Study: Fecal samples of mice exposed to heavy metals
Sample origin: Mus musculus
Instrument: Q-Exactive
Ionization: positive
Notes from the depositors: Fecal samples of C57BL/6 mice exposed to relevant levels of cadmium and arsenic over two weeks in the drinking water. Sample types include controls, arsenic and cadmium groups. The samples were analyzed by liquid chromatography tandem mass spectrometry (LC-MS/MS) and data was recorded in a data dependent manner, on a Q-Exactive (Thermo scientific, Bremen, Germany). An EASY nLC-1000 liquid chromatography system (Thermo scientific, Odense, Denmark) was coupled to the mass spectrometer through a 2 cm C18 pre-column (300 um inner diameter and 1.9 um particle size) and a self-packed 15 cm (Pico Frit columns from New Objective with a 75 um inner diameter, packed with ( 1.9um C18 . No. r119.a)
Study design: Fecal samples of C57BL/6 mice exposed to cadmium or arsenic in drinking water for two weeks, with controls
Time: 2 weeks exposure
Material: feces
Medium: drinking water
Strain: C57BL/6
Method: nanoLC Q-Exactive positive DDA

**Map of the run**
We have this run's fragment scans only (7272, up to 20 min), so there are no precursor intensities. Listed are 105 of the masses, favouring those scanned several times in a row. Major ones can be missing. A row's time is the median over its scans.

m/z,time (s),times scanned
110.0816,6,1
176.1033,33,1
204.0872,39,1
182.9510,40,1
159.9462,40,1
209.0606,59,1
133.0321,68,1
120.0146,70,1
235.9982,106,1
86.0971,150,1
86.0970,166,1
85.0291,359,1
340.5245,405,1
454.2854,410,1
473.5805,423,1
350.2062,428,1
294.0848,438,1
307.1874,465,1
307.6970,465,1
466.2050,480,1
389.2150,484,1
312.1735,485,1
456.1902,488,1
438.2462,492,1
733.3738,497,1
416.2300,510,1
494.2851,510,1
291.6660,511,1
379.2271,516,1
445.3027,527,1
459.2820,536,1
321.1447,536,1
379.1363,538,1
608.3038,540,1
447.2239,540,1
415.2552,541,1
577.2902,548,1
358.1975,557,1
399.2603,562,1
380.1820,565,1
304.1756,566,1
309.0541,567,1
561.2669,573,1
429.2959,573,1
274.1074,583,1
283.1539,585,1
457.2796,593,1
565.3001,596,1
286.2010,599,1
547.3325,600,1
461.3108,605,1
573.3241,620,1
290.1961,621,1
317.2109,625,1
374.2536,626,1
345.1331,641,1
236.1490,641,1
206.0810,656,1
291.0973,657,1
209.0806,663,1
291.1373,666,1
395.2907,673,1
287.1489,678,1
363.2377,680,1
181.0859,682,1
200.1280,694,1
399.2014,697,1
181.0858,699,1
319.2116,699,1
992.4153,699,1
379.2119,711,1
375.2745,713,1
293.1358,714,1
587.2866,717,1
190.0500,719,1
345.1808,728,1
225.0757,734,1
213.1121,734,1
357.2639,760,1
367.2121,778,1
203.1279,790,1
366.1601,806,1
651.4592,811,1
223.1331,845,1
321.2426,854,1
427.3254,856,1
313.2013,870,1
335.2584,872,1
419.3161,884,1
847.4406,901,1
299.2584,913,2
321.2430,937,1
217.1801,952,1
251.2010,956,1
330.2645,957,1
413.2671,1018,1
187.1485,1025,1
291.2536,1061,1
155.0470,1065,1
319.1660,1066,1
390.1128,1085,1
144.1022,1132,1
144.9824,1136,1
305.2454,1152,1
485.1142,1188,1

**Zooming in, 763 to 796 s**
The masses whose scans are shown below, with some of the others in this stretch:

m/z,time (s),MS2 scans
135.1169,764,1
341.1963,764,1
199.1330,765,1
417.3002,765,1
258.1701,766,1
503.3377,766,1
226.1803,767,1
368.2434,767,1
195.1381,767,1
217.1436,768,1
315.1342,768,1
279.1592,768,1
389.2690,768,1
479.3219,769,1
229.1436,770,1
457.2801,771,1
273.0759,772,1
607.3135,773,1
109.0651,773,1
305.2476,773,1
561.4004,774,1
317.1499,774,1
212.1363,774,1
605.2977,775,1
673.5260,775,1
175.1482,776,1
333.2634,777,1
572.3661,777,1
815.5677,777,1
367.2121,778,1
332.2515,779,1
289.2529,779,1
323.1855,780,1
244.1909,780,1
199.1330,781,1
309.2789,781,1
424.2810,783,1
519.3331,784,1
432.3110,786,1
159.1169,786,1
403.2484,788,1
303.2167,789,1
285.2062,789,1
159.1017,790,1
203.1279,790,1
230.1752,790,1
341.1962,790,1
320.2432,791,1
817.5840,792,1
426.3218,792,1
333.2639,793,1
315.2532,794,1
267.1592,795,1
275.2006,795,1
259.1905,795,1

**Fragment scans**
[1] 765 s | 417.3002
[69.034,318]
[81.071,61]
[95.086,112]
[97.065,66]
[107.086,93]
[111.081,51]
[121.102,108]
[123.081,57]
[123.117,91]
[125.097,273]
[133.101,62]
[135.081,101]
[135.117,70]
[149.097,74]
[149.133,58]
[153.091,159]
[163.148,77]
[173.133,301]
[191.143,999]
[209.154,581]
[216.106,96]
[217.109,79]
The ion is C26H41O4+.
Assigned peaks: 69.034 C4H5O+; 81.071 C6H9+; 95.086 C7H11+; 97.065 C6H9O+; 107.086 C8H11+; 111.081 C7H11O+; 121.102 C9H13+; 123.081 C8H11O+; 123.117 C9H15+; 125.097 C8H13O+; 133.101 C10H13+; 135.081 C9H11O+; 135.117 C10H15+; 149.097 C10H13O+; 149.133 C11H17+; 153.091 C9H13O2+; 163.148 C12H19+; 173.133 C13H17+; 191.143 C13H19O+; 209.154 C13H21O2+

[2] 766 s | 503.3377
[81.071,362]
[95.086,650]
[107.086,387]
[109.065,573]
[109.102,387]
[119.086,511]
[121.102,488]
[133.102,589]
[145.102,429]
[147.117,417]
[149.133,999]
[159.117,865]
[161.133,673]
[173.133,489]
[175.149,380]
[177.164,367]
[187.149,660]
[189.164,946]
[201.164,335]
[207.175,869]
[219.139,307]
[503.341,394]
The ion is C30H47O6+. Class: Prenol lipids.
Assigned peaks: 81.071 C6H9+; 95.086 C7H11+; 107.086 C8H11+; 109.065 C7H9O+; 109.102 C8H13+; 119.086 C9H11+; 121.102 C9H13+; 133.102 C10H13+; 145.102 C11H13+; 147.117 C11H15+; 149.133 C11H17+; 159.117 C12H15+; 161.133 C12H17+; 173.133 C13H17+; 175.149 C13H19+; 177.164 C13H21+; 187.149 C14H19+; 189.164 C14H21+; 201.164 C15H21+; 207.175 C14H23O+; 219.139 C14H19O2+; 503.341 precursor

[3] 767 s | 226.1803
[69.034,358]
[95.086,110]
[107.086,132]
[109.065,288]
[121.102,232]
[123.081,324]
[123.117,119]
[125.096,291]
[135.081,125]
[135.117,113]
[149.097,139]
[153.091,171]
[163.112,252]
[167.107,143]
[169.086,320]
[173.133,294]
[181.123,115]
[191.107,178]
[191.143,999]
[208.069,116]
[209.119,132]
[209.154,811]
The ion is C13H24NO2+.
Assigned peaks: 69.034 C4H5O+; 95.086 C7H11+; 107.086 C8H11+; 109.065 C7H9O+; 121.102 C9H13+; 123.081 C8H11O+; 123.117 C9H15+; 125.096 C8H13O+; 135.117 C10H15+ (C3H9NO2 lost); 149.097 C10H13O+; 153.091 C9H13O2+ (C4H11N lost); 163.112 C11H15O+; 167.107 C10H15O2+ (C3H9N lost); 173.133 C13H17+ (2 H2O + NH3 lost); 181.123 C11H17O2+ (C2H7N lost); 191.143 C13H19O+ (H2O + NH3 lost); 209.154 C13H21O2+ (NH3 lost)

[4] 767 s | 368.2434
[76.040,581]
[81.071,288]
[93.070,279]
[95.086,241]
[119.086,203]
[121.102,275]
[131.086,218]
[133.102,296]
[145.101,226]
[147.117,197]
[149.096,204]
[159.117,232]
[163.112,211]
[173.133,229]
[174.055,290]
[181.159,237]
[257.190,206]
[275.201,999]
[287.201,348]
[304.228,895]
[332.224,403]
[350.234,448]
The ion is C20H34NO5+.
Assigned peaks: 76.040 C2H6NO2+; 81.071 C6H9+; 93.070 C7H9+; 95.086 C7H11+; 119.086 C9H11+; 121.102 C9H13+; 131.086 C10H11+; 133.102 C10H13+; 145.101 C11H13+; 147.117 C11H15+; 149.096 C10H13O+; 159.117 C12H15+; 163.112 C11H15O+; 173.133 C13H17+; 174.055 C10H8NO2+; 181.159 C12H21O+; 257.190 C18H25O+; 275.201 C18H27O2+ (C2H7NO3 lost); 287.201 C19H27O2+; 304.228 C19H30NO2+ (CH2O2 + H2O lost); 332.224 C20H30NO3+ (2 H2O lost); 350.234 C20H32NO4+ (H2O lost)

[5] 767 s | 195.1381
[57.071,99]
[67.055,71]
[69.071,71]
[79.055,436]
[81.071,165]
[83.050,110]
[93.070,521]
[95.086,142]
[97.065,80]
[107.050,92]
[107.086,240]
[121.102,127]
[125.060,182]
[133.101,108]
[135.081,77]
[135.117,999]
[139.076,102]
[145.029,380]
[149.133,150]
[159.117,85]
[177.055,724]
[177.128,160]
The ion is C12H19O2+.
Assigned peaks: 57.071 C4H9+; 67.055 C5H7+; 69.071 C5H9+; 79.055 C6H7+; 81.071 C6H9+; 83.050 C5H7O+; 93.070 C7H9+; 95.086 C7H11+; 97.065 C6H9O+ (C6H10O lost); 107.050 C7H7O+ (C5H12O lost); 107.086 C8H11+ (C4H8O2 lost); 121.102 C9H13+ (C3H6O2 lost); 125.060 C7H9O2+ (C5H10 lost); 133.101 C10H13+ (C2H6O2 lost); 135.081 C9H11O+ (C3H8O lost); 135.117 C10H15+ (C2H4O2 lost); 139.076 C8H11O2+ (C4H8 lost); 149.133 C11H17+ (CH2O2 lost); 159.117 C12H15+ (2 H2O lost); 177.128 C12H17O+ (H2O lost)

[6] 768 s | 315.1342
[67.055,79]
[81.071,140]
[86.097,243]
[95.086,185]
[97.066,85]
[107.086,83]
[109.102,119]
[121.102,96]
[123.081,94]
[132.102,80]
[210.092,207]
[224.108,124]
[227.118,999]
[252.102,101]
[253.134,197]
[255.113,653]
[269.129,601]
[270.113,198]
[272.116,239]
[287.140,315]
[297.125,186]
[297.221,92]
C17H19N2O4+; most likely C17H18N2O4 as [M+H]+. No structure assigned.
Assigned peaks: 67.055 C5H7+; 81.071 C6H9+; 86.097 C5H12N+; 95.086 C7H11+; 97.066 C6H9O+; 107.086 C8H11+; 109.102 C8H13+; 121.102 C9H13+; 123.081 C8H11O+; 210.092 C14H12NO+; 224.108 C15H14NO+ (C2H5NO3 lost); 227.118 C14H15N2O+ (C3H4O3 lost); 252.102 C16H14NO2+ (CH5NO2 lost); 253.134 C16H17N2O+ (CH2O3 lost); 255.113 C15H15N2O2+ (C2H4O2 lost); 269.129 C16H17N2O2+ (CH2O2 lost); 270.113 C16H16NO3+ (CH3NO lost); 272.116 C15H16N2O3+•; 287.140 C16H19N2O3+ (CO lost); 297.125 C17H17N2O3+ (H2O lost)
Candidates for C17H18N2O4 [M+H]+, with the chance of each: 0.08 C=CC1=C(C)C(=O)NC1=Cc1[nH]c(C=O)c(CCC(=O)O)c1C; 0.06 C=CC1=C(C)C(=Cc2[nH]c(C=O)c(CCC(=O)O)c2C)NC1=O; 0.86 something else

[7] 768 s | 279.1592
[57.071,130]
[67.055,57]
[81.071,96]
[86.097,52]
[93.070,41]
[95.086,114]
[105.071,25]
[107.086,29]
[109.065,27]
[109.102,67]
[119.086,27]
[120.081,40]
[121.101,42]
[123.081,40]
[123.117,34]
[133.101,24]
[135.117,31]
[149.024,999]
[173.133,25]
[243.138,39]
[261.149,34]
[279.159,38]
Level 3: C16H22O4 | [M+H]+ | Dibutyl phthalate or isomer | CCCCOC(=O)c1ccccc1C(=O)OCCCC. Belongs to Benzenoids > Benzene and substituted derivatives.
Assigned peaks: 67.055 C5H7+; 81.071 C6H9+; 93.070 C7H9+; 95.086 C7H11+; 109.102 C8H13+; 119.086 C9H11+; 121.101 C9H13+; 123.081 C8H11O+; 123.117 C9H15+; 133.101 C10H13+; 135.117 C10H15+; 149.024 C8H5O3+; 279.159 precursor

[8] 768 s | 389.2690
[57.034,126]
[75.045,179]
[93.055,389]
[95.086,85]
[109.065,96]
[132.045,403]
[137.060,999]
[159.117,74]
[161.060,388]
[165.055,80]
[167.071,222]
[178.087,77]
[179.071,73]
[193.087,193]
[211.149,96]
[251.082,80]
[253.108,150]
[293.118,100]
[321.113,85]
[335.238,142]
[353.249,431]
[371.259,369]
The ion is C24H37O4+.
Assigned peaks: 57.034 C3H5O+; 75.045 C3H7O2+; 93.055 C3H9O3+; 95.086 C7H11+; 109.065 C7H9O+; 137.060 C8H9O2+; 159.117 C12H15+; 161.060 C10H9O2+; 165.055 C9H9O3+; 167.071 C9H11O3+; 179.071 C10H11O3+; 193.087 C11H13O3+; 211.149 C16H19+; 335.238 C24H31O+ (3 H2O lost); 353.249 C24H33O2+ (2 H2O lost); 371.259 C24H35O3+ (H2O lost)

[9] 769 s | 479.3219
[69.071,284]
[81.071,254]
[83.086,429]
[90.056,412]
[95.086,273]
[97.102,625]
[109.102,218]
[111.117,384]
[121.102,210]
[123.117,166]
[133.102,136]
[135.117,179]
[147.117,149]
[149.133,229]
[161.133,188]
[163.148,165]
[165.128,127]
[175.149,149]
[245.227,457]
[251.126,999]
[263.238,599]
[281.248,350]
C24H47O9+; most likely C24H46O9 as [M+H]+. No structure assigned. Class: Fatty Acyls.
Assigned peaks: 69.071 C5H9+; 81.071 C6H9+; 83.086 C6H11+; 95.086 C7H11+; 97.102 C7H13+; 109.102 C8H13+; 111.117 C8H15+; 121.102 C9H13+; 123.117 C9H15+; 133.102 C10H13+; 135.117 C10H15+; 147.117 C11H15+; 149.133 C11H17+; 161.133 C12H17+; 163.148 C12H19+; 165.128 C11H17O+; 175.149 C13H19+; 245.227 C18H29+; 263.238 C18H31O+; 281.248 C18H33O2+

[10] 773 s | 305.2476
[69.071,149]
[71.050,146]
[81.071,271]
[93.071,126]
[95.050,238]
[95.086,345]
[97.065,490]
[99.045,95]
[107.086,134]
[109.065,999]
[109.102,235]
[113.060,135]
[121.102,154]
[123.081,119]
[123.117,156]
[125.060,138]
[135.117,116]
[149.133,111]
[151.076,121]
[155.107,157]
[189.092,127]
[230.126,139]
The ion is C20H33O2+.
Assigned peaks: 69.071 C5H9+; 71.050 C4H7O+; 81.071 C6H9+; 93.071 C7H9+; 95.050 C6H7O+; 95.086 C7H11+; 97.065 C6H9O+; 99.045 C5H7O2+; 107.086 C8H11+; 109.065 C7H9O+; 109.102 C8H13+; 113.060 C6H9O2+; 121.102 C9H13+; 123.081 C8H11O+; 123.117 C9H15+; 125.060 C7H9O2+; 135.117 C10H15+; 149.133 C11H17+; 151.076 C9H11O2+; 155.107 C9H15O2+

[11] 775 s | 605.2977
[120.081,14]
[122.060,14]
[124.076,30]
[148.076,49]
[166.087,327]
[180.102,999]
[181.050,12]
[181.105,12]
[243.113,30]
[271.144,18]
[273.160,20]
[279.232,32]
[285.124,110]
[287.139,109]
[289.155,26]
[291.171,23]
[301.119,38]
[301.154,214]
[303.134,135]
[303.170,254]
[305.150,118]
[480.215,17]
The ion is C33H41N4O7+. Class: Tetrapyrroles and derivatives.
Assigned peaks: 148.076 C9H10NO+; 166.087 C9H12NO2+; 180.102 C10H14NO2+; 285.124 C16H17N2O3+; 287.139 C16H19N2O3+; 301.154 C17H21N2O3+; 303.134 C16H19N2O4+; 303.170 C17H23N2O3+; 305.150 C16H21N2O4+

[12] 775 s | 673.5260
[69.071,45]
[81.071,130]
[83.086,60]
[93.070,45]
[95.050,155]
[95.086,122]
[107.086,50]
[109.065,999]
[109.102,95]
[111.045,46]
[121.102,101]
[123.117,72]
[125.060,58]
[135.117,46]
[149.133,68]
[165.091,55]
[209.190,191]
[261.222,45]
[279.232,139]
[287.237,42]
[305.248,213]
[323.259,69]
Candidate ion formulas, none certain: C38H73O9+ 0.82. The first would be C38H72O9 as [M+H]+. If C38H73O9+: fragment formulas: 323.259 C20H35O3+, 305.248 C20H33O2+, 287.237 C20H31O+, 279.232 C18H31O2+, 261.222 C18H29O+, 209.190 C14H25O+, 165.091 C10H13O2+, 149.133 C11H17+, 135.117 C10H15+, 125.060 C7H9O2+, 123.117 C9H15+, 121.102 C9H13+, 111.045 C6H7O2+, 109.102 C8H13+, 109.065 C7H9O+, 107.086 C8H11+, 95.086 C7H11+, 95.050 C6H7O+, 93.070 C7H9+, 83.086 C6H11+, 81.071 C6H9+, 69.071 C5H9+. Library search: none.

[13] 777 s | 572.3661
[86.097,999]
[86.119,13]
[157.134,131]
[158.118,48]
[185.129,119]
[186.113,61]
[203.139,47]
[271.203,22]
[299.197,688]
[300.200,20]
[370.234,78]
C27H50N5O8+; most likely C27H49N5O8 as [M+H]+. No structure assigned. Class: Carboxylic acids and derivatives.
Assigned peaks: 86.097 C5H12N+; 157.134 C8H17N2O+; 158.118 C8H16NO2+; 185.129 C9H17N2O2+; 186.113 C9H16NO3+; 203.139 C9H19N2O3+; 370.234 C18H32N3O5+

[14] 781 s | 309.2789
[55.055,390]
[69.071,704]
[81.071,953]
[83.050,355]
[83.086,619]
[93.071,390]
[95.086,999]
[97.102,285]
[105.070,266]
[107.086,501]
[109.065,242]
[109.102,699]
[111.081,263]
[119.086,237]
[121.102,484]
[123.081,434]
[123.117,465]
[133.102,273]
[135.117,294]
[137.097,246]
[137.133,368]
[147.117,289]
The ion is C20H37O2+.
Assigned peaks: 55.055 C4H7+; 69.071 C5H9+; 81.071 C6H9+; 83.050 C5H7O+; 83.086 C6H11+; 93.071 C7H9+; 95.086 C7H11+; 97.102 C7H13+; 105.070 C8H9+; 107.086 C8H11+; 109.065 C7H9O+; 109.102 C8H13+; 111.081 C7H11O+; 119.086 C9H11+; 121.102 C9H13+; 123.081 C8H11O+; 123.117 C9H15+; 133.102 C10H13+; 135.117 C10H15+; 137.097 C9H13O+; 137.133 C10H17+; 147.117 C11H15+

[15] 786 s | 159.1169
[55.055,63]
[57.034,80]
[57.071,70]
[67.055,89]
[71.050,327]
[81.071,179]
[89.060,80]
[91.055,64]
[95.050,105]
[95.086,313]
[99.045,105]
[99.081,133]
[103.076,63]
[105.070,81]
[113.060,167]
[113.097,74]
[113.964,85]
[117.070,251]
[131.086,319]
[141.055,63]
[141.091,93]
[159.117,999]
The ion is C12H15+.

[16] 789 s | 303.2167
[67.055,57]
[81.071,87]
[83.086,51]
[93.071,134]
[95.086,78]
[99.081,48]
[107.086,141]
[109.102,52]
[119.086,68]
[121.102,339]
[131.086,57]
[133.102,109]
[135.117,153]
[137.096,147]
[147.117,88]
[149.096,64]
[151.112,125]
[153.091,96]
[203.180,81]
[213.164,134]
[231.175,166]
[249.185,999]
C16H31O5+; most likely C16H30O5 as [M+H]+. No structure assigned. Class: Fatty Acyls.
Assigned peaks: 67.055 C5H7+; 81.071 C6H9+; 83.086 C6H11+; 93.071 C7H9+; 95.086 C7H11+; 99.081 C6H11O+; 107.086 C8H11+; 109.102 C8H13+; 119.086 C9H11+; 121.102 C9H13+; 131.086 C10H11+; 133.102 C10H13+; 135.117 C10H15+; 137.096 C9H13O+; 147.117 C11H15+; 149.096 C10H13O+; 151.112 C10H15O+; 153.091 C9H13O2+; 203.180 C15H23+; 213.164 C16H21+; 231.175 C16H23O+; 249.185 C16H25O2+ (3 H2O lost)

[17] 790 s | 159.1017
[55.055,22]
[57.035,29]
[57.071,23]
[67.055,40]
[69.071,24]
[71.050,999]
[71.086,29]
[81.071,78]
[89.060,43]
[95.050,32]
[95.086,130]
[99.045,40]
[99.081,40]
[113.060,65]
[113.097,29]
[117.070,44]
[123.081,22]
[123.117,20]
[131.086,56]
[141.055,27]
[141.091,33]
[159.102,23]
C8H15O3+; most likely C8H14O3 as [M+H]+. No structure assigned.
Assigned peaks: 67.055 C5H7+ (C3H8O3 lost); 71.050 C4H7O+ (C4H8O2 lost); 81.071 C6H9+ (C2H6O3 lost); 89.060 C4H9O2+ (C4H6O lost); 95.086 C7H11+ (CH2O2 + H2O lost); 113.060 C6H9O2+ (C2H6O lost); 159.102 precursor

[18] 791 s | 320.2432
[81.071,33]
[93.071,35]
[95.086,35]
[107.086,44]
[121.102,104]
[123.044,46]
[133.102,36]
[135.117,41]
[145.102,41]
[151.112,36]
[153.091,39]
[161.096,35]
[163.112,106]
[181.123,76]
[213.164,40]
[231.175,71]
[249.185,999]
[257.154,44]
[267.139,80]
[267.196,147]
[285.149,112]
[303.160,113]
Comes out with scan 16, and together they fit one molecule, C16H30O5, as [M+H]+ there and [M+NH4]+ here. The ion is then C16H34NO5+.
Assigned peaks: 107.086 C8H11+; 121.102 C9H13+; 123.044 C7H7O2+; 135.117 C10H15+; 145.102 C11H13+; 163.112 C11H15O+; 231.175 C16H23O+; 249.185 C16H25O2+; 267.196 C16H27O3+ (2 H2O + NH3 lost)

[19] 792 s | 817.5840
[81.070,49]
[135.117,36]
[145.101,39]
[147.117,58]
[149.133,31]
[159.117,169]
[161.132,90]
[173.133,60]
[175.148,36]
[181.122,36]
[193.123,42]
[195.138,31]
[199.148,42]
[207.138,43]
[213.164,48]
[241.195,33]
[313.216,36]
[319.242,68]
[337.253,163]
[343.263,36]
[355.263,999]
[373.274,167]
The ion is C48H81O10+.

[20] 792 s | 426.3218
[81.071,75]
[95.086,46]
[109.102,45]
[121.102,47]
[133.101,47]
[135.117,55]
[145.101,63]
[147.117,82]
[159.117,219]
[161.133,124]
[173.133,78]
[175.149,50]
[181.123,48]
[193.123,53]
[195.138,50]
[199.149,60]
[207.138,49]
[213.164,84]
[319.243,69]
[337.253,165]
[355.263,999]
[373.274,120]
Likely Muricholic acid, CC(CCC(=O)O)C1CCC2C3C(O)C(O)C4CC(O)CCC4(C)C3CCC12C (C24H40O5, [M+NH4]+). Class: Steroids and steroid derivatives.
Assigned peaks: 81.071 C6H9+; 95.086 C7H11+; 109.102 C8H13+; 121.102 C9H13+; 133.101 C10H13+; 135.117 C10H15+; 145.101 C11H13+; 147.117 C11H15+; 159.117 C12H15+; 161.133 C12H17+; 173.133 C13H17+; 175.149 C13H19+; 181.123 C11H17O2+; 193.123 C12H17O2+; 195.138 C12H19O2+; 199.149 C15H19+; 207.138 C13H19O2+; 213.164 C16H21+; 337.253 C24H33O+; 355.263 C24H35O2+; 373.274 C24H37O3+ (2 H2O + NH3 lost)
Candidates for C24H40O5 [M+NH4]+, with the chance of each: 0.73 Muricholic acid, CC(CCC(=O)O)C1CCC2C3C(O)C(O)C4CC(O)CCC4(C)C3CCC12C; 0.05 CC(CCC(=O)O)C1CCC2C3C(O)CC4CC(O)CCC4(C)C3C(O)CC12C; 0.22 something else

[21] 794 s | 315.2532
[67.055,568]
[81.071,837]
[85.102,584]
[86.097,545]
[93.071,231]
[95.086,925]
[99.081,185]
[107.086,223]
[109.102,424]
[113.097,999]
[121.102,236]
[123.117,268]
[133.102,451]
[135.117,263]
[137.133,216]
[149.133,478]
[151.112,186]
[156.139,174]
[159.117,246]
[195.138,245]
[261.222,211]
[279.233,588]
Losses from the precursor: 2 H2O to 279.233, 3 H2O to 261.222. Fragments with one fitting formula: 137.133 C10H17+, 123.117 C9H15+, 113.097 C7H13O+, 109.102 C8H13+, 107.086 C8H11+, 99.081 C6H11O+, 95.086 C7H11+, 93.071 C7H9+, 86.097 C5H12N+, 85.102 C6H13+, 81.071 C6H9+, 67.055 C5H7+. Often a marker: 86.097 (leucine or isoleucine immonium); isomers are possible. No confident formula. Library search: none.

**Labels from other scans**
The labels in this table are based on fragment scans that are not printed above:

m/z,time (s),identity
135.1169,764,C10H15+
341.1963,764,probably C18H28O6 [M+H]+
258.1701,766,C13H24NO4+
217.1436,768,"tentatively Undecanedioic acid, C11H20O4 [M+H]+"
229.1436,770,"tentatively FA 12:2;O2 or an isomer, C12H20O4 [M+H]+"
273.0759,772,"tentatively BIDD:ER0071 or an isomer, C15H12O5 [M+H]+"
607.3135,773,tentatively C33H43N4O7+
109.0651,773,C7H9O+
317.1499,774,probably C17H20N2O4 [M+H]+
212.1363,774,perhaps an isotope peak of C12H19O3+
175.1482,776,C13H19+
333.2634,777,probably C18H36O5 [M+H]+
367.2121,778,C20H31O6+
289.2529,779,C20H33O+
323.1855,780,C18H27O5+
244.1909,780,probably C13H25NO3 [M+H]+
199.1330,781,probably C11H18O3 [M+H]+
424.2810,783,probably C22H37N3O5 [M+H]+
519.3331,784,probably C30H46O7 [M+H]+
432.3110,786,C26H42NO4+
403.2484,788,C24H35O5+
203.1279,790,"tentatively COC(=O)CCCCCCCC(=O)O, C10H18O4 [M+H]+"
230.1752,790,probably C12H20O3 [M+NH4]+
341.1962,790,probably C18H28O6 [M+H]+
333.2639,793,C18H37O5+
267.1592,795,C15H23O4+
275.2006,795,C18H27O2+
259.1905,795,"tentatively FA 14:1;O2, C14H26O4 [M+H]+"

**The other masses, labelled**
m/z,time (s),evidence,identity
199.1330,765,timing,probably [M+H-H2O]+ of the molecule that gives 217.1436 (tentatively Undecanedioic acid)
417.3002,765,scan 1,C26H41O4+
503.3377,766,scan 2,C30H47O6+
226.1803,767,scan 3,C13H24NO2+
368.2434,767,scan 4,C20H34NO5+
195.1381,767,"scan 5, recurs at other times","C12H19O2+ (perhaps background, or a peak's tail)"
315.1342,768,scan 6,probably C17H18N2O4 [M+H]+
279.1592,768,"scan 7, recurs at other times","tentatively Dibutyl phthalate or an isomer, C16H22O4 [M+H]+, usually a lab contaminant (perhaps background, or a peak's tail)"
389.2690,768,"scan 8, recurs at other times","C24H37O4+ (perhaps background, or a peak's tail)"
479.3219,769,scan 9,probably C24H46O9 [M+H]+
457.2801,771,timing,probably [2M+H]+ of the molecule that gives 229.1436 (tentatively FA 12:2;O2 or an isomer)
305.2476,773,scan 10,C20H33O2+
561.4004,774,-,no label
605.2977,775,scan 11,C33H41N4O7+
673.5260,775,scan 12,no label
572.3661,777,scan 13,probably C27H49N5O8 [M+H]+
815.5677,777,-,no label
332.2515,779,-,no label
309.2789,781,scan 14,C20H37O2+
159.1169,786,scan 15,probably C12H15+
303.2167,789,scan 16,probably C16H30O5 [M+H]+
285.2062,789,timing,probably [M+H-H2O]+ of the molecule that gives 303.2167 (C16H30O5)
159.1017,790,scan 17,probably C8H14O3 [M+H]+
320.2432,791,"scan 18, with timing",probably [M+NH4]+ of the molecule that gives 303.2167 (C16H30O5)
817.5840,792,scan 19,probably C48H81O10+
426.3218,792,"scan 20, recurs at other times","likely Muricholic acid, C24H40O5 [M+NH4]+ (perhaps background, or a peak's tail)"
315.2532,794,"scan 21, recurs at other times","no label (perhaps background, or a peak's tail)"

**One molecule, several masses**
- At 768 s, 2 masses probably come from one molecule, tentatively Undecanedioic acid (C11H20O4): 217.1436 [M+H]+ and 199.1330 [M+H-H2O]+.
- At 770 s, 2 masses probably come from one molecule, tentatively FA 12:2;O2 or an isomer (C12H20O4): 229.1436 [M+H]+ and 457.2801 [2M+H]+.
- At 789 s, 3 masses probably come from one molecule, C16H30O5: 303.2167 [M+H]+, 320.2432 [M+NH4]+ and 285.2062 [M+H-H2O]+.